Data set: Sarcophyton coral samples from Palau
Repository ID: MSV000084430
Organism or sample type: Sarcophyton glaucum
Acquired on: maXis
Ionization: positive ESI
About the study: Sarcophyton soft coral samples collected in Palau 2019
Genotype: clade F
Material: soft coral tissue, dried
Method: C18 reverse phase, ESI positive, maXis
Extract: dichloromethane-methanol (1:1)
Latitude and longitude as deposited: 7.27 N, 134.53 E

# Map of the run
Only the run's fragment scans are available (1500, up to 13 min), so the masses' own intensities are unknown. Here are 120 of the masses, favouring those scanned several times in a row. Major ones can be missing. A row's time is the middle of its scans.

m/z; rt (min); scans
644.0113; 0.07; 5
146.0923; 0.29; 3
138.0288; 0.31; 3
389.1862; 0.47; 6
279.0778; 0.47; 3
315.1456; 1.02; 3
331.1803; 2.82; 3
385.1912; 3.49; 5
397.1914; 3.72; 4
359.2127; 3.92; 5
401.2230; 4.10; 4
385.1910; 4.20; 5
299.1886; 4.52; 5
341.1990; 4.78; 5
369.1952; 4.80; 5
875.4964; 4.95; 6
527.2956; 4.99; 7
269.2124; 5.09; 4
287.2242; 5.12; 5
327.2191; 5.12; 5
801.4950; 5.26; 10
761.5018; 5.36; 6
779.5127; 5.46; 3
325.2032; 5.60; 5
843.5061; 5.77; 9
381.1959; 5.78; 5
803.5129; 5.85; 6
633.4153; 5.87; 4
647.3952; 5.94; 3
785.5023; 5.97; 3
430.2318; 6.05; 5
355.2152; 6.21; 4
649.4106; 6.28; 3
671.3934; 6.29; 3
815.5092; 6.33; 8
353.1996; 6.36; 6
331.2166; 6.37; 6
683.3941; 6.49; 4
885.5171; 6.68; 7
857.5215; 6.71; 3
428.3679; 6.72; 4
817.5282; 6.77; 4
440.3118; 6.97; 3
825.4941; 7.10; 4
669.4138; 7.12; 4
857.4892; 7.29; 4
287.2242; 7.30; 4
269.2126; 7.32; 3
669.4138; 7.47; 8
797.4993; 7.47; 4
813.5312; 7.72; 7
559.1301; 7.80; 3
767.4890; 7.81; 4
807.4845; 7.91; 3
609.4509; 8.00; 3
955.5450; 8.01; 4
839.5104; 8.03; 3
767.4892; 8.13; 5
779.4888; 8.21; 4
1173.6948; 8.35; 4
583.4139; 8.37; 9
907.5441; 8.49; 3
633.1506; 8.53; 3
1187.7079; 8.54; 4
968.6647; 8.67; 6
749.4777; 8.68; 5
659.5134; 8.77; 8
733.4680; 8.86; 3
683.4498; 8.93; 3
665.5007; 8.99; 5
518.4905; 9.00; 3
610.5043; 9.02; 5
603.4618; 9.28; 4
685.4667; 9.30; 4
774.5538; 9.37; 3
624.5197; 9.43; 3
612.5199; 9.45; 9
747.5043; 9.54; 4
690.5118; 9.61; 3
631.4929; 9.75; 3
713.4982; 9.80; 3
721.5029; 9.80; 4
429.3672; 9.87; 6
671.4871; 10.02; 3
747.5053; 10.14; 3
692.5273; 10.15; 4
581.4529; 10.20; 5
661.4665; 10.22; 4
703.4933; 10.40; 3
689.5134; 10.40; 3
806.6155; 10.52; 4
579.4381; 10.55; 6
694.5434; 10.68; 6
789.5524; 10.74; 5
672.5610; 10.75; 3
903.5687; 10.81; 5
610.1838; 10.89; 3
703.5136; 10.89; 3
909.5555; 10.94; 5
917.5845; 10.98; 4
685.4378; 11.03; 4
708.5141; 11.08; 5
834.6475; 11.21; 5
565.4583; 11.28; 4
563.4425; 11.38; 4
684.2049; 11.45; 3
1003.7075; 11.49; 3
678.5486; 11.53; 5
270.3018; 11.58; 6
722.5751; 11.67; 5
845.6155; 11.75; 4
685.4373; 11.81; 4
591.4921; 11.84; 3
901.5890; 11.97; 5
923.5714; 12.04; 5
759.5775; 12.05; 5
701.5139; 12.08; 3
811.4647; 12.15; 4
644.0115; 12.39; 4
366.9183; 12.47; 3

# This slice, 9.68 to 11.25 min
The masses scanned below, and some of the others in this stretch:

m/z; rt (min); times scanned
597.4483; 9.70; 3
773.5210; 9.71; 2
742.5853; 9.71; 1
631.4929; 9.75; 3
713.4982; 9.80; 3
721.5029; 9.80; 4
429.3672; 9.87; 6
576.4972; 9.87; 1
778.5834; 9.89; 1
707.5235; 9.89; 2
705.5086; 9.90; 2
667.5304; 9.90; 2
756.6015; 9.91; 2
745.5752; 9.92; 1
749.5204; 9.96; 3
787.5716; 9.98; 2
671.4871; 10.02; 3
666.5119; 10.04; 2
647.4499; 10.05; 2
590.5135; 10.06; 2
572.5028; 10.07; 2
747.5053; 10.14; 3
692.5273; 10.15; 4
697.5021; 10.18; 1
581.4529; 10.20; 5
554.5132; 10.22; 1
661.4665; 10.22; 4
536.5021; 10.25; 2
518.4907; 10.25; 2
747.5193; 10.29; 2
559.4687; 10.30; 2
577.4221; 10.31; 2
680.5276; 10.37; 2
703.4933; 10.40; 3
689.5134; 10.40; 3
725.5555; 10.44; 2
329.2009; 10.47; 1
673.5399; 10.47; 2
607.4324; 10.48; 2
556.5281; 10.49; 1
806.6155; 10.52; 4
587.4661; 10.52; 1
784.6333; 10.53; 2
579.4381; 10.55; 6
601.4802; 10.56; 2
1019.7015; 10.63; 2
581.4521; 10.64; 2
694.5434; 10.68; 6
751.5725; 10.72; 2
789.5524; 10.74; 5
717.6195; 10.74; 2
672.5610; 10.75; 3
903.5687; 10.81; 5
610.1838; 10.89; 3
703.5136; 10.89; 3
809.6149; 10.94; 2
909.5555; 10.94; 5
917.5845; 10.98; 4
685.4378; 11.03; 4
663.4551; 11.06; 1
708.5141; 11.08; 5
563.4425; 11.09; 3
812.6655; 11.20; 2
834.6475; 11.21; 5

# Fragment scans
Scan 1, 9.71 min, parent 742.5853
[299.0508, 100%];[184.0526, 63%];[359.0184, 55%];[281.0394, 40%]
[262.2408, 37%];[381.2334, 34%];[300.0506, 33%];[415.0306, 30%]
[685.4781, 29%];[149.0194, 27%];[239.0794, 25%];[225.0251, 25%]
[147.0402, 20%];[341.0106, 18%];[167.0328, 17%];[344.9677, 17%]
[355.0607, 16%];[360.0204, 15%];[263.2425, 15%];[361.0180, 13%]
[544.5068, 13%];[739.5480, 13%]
The ion is C42H80NO9+. This scan alone may not settle the call.

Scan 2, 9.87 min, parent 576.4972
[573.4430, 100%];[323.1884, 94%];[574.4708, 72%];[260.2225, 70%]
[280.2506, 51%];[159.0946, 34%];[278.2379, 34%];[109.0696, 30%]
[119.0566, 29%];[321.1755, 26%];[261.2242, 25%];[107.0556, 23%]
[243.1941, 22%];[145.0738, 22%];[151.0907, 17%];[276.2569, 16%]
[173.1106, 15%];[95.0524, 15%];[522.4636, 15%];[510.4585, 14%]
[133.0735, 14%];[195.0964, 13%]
Precursor loses 3 H2O to 522.4636.

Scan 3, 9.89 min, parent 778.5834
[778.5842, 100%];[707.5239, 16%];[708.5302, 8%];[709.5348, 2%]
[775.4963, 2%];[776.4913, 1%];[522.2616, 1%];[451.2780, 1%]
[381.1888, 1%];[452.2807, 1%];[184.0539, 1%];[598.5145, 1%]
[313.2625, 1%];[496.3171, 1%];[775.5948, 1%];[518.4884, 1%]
Ion formula probably C43H81NNaO9+. This ion alone may not settle the call. Confidence 0.68.
Peak formulas, by exact mass: 381.1888 = C18H30NaO7+ | 778.5842 = precursor

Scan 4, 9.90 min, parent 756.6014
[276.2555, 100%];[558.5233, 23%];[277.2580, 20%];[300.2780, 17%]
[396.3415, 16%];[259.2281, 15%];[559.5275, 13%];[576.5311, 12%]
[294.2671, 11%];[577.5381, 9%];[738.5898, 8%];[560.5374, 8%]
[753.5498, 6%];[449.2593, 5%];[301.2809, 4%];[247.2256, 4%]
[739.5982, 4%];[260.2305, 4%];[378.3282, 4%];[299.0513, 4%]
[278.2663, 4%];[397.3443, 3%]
Ion formula probably C43H82NO9+. This scan alone may not settle the call.

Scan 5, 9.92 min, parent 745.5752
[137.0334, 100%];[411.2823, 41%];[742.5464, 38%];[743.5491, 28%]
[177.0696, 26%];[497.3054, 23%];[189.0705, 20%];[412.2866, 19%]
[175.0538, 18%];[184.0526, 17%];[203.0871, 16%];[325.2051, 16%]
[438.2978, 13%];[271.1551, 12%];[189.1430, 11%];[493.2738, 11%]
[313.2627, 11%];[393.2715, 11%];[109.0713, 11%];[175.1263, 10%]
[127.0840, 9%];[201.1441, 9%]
No annotation.

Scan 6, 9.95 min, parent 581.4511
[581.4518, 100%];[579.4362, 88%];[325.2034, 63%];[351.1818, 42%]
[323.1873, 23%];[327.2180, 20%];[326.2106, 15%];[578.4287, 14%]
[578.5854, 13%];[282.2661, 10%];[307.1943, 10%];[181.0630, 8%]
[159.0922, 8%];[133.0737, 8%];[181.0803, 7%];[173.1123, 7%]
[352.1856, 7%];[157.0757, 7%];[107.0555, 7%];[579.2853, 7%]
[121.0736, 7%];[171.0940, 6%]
Fragments with one fitting formula: 159.0922 C10H11N2+, 157.0757 C10H9N2+.

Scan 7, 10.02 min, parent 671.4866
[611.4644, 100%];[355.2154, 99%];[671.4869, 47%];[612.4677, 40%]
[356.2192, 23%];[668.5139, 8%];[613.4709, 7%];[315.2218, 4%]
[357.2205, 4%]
Tentatively Uvaricin, CCCCCCCCCCC(OC(C)=O)C1CCC(C2CCC(C(O)CCCCCCCCCCCCC3=CC(C)OC3=O)O2)O1 or a related isomer (C39H68O7, [M+Na]+).

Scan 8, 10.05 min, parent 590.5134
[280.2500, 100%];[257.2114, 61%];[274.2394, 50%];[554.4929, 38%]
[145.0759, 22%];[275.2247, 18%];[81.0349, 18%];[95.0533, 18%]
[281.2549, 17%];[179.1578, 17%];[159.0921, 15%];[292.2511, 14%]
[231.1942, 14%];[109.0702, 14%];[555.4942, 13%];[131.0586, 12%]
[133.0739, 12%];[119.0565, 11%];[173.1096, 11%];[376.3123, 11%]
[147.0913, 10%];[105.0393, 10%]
Fragments with one fitting formula: 159.0921 C10H11N2+, 147.0913 C9H11N2+, 145.0759 C9H9N2+. Commonly read as 159.0921 (tryptophan immonium), though other structures fit.

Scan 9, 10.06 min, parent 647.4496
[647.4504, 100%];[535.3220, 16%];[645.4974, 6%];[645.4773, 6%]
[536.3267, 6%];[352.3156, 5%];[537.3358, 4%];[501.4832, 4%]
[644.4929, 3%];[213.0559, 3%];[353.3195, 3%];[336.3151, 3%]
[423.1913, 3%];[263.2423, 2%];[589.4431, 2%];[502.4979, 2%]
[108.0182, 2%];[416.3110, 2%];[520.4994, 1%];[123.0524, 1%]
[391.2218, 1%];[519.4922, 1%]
Ion formula probably C36H64NaO8+. This scan alone may not settle the call.

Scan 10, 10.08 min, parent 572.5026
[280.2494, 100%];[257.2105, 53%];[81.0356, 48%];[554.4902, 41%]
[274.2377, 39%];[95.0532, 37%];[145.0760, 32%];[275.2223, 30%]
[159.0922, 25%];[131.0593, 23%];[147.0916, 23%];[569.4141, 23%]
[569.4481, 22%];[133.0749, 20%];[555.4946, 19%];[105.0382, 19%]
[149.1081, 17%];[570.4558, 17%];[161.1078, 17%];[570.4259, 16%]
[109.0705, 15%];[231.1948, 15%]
Precursor loses H2O to 554.4902. Fragments with one fitting formula: 161.1078 C10H13N2+, 159.0922 C10H11N2+, 147.0916 C9H11N2+, 145.0760 C9H9N2+. Commonly read as 159.0922 (tryptophan immonium), though other structures fit.

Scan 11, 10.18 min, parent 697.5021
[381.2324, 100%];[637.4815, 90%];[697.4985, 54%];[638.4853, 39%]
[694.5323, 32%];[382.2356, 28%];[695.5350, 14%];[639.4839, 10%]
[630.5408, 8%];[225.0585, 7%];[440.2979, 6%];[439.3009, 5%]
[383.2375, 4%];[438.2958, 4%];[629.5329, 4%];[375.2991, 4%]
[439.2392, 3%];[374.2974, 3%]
Ion formula probably C41H70NaO7+.

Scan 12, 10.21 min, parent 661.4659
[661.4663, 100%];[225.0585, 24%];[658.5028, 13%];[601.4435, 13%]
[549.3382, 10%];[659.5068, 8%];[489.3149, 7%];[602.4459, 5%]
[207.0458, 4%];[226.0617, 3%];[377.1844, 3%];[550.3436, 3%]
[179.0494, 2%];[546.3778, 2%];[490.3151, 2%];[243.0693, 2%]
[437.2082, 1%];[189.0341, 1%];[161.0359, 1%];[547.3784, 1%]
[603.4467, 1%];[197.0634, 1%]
Ion formula probably C37H66NaO8+.

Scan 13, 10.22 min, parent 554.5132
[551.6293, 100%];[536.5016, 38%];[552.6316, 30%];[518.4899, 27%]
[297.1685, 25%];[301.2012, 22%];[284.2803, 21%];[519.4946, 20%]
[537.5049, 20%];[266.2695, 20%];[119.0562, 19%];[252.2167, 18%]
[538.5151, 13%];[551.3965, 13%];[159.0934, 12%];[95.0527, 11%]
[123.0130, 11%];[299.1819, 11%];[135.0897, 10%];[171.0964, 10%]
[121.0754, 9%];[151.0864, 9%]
Precursor loses H2O to 536.5016, 2 H2O to 518.4899. Fragments with one fitting formula: 151.0864 C8H11N2O+, 121.0754 C7H9N2+.

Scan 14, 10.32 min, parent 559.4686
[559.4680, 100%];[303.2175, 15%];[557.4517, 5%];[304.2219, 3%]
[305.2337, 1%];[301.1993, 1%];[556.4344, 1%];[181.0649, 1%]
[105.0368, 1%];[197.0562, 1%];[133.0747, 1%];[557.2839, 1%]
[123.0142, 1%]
Candidate ion formulas, none certain: C31H63N2O6+, score 0.34.

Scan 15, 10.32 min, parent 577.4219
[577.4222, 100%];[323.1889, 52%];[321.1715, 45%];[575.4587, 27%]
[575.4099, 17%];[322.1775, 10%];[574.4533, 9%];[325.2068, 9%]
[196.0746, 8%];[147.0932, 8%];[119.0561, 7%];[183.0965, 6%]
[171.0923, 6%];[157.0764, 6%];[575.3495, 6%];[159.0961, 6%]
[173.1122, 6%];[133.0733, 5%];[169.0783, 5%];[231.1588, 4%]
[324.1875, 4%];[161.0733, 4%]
Fragments with one fitting formula: 171.0923 C11H11N2+, 157.0764 C10H9N2+.

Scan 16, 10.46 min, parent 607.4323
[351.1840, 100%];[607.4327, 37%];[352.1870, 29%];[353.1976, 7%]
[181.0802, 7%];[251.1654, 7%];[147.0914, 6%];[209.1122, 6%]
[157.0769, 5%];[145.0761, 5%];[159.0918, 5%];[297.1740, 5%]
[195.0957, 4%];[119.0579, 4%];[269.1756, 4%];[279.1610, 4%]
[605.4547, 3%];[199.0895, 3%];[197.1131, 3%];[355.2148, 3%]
Fragments with one fitting formula: 147.0914 C9H11N2+, 145.0761 C9H9N2+.

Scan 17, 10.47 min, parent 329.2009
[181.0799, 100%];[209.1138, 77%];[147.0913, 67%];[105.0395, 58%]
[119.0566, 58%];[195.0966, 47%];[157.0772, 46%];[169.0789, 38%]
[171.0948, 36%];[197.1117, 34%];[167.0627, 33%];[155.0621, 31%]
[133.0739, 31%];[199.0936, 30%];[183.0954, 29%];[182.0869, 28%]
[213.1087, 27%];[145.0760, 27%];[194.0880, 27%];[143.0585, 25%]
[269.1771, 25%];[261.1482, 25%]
Fragments with one fitting formula: 147.0913 C9H11N2+, 145.0760 C9H9N2+.

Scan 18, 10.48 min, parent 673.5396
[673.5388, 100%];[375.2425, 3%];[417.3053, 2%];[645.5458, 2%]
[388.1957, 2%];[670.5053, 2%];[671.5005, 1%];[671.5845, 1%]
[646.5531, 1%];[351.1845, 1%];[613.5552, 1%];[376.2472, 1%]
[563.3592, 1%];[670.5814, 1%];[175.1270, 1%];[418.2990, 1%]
Ion formula probably C42H73O6+. This scan alone may not settle the call.

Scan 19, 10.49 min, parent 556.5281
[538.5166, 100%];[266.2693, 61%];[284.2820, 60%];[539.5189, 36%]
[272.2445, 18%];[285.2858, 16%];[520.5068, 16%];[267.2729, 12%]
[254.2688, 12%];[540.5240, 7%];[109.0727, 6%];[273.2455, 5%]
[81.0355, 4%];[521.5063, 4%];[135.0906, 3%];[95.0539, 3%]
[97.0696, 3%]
Precursor loses H2O to 538.5166, 2 H2O to 520.5068.

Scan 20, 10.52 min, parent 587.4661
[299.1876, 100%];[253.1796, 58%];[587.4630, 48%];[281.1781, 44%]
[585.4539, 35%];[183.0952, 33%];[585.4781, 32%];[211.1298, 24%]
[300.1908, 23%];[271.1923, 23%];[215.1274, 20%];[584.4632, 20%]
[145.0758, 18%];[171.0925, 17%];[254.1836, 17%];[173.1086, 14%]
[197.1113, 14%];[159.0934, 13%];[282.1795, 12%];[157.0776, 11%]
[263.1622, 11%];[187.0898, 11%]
Fragments with one fitting formula: 145.0758 C9H9N2+.

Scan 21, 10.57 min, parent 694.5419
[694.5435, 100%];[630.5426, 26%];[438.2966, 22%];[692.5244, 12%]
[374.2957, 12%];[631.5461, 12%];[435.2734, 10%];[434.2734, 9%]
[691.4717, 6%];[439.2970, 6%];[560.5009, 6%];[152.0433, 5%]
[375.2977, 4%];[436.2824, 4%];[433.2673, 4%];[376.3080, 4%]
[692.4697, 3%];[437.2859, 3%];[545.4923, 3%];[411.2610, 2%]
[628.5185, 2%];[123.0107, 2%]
Likely inorganic or metal-containing ion. This scan alone may not settle the call. Confidence 0.73.

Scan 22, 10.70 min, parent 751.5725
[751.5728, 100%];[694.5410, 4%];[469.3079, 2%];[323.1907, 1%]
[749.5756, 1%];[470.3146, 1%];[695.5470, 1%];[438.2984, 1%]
Candidate ion formulas, none certain: C41H81N2NaO6P+, score 0.13.

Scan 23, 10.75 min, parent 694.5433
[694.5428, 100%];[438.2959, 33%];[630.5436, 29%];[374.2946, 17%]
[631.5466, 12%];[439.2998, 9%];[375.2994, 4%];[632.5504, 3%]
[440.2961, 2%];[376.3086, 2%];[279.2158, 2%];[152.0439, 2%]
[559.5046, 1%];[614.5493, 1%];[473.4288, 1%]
Likely inorganic or metal-containing ion. This scan alone may not settle the call. Confidence 0.77.

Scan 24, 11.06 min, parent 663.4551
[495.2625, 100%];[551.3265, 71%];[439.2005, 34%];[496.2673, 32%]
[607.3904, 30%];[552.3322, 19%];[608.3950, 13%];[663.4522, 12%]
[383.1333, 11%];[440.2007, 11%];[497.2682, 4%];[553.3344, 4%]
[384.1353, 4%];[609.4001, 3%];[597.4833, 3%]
The ion is C42H64O4P+. This scan alone may not settle the call.

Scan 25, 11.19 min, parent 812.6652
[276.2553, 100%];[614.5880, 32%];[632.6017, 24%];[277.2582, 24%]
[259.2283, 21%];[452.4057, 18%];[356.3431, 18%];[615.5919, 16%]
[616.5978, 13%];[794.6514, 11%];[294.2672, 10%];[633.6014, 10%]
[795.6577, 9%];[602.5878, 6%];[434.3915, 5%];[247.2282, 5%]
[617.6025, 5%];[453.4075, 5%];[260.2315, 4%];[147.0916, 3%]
Ion formula probably C47H90NO9+.

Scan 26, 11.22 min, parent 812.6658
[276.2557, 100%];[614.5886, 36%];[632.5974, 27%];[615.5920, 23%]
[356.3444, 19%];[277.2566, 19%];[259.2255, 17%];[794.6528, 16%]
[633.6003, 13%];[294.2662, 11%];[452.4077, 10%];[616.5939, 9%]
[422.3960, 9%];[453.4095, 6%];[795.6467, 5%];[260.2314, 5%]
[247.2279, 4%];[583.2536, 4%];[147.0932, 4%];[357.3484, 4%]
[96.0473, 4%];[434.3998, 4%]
Ion formula probably C47H90NO9+.

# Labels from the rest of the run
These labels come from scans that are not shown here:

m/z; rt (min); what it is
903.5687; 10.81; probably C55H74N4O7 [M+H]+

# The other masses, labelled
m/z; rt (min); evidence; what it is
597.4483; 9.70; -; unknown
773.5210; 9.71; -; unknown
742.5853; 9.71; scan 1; probably C42H80NO9+
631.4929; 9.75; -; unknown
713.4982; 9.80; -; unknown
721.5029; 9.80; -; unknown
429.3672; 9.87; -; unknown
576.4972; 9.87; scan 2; unknown
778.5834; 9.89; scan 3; tentatively C43H81NNaO9+
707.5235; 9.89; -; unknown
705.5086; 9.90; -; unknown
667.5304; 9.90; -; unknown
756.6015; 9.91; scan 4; tentatively C43H82NO9+
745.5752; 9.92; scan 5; unknown
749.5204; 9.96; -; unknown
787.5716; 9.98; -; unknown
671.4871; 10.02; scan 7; tentatively Uvaricin or an isomer, C39H68O7 [M+Na]+
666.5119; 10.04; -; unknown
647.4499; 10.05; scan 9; tentatively C36H64NaO8+
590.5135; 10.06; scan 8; unknown
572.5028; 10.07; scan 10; unknown
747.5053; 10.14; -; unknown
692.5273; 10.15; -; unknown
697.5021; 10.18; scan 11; tentatively C41H70NaO7+
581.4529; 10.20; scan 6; unknown
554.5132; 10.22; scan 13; unknown
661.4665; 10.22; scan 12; tentatively C37H66NaO8+
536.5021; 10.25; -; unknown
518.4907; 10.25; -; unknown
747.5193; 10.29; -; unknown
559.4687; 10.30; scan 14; unknown
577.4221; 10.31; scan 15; unknown
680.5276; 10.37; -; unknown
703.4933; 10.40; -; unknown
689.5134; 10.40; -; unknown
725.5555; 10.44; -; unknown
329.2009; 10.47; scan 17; unknown
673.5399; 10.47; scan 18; tentatively C42H73O6+
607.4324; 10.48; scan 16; unknown
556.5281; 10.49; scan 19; unknown
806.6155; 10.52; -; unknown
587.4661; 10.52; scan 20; unknown
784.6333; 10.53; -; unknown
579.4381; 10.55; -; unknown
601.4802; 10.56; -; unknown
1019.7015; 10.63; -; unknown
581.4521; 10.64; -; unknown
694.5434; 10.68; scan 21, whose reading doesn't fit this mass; unknown
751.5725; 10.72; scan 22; unknown
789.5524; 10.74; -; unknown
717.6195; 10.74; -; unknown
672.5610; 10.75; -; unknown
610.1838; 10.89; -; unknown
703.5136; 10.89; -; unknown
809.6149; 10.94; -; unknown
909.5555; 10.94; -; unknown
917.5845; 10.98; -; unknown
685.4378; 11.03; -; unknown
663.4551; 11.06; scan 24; probably C42H64O4P+
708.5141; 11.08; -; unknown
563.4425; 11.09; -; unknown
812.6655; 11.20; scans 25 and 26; tentatively C47H90NO9+
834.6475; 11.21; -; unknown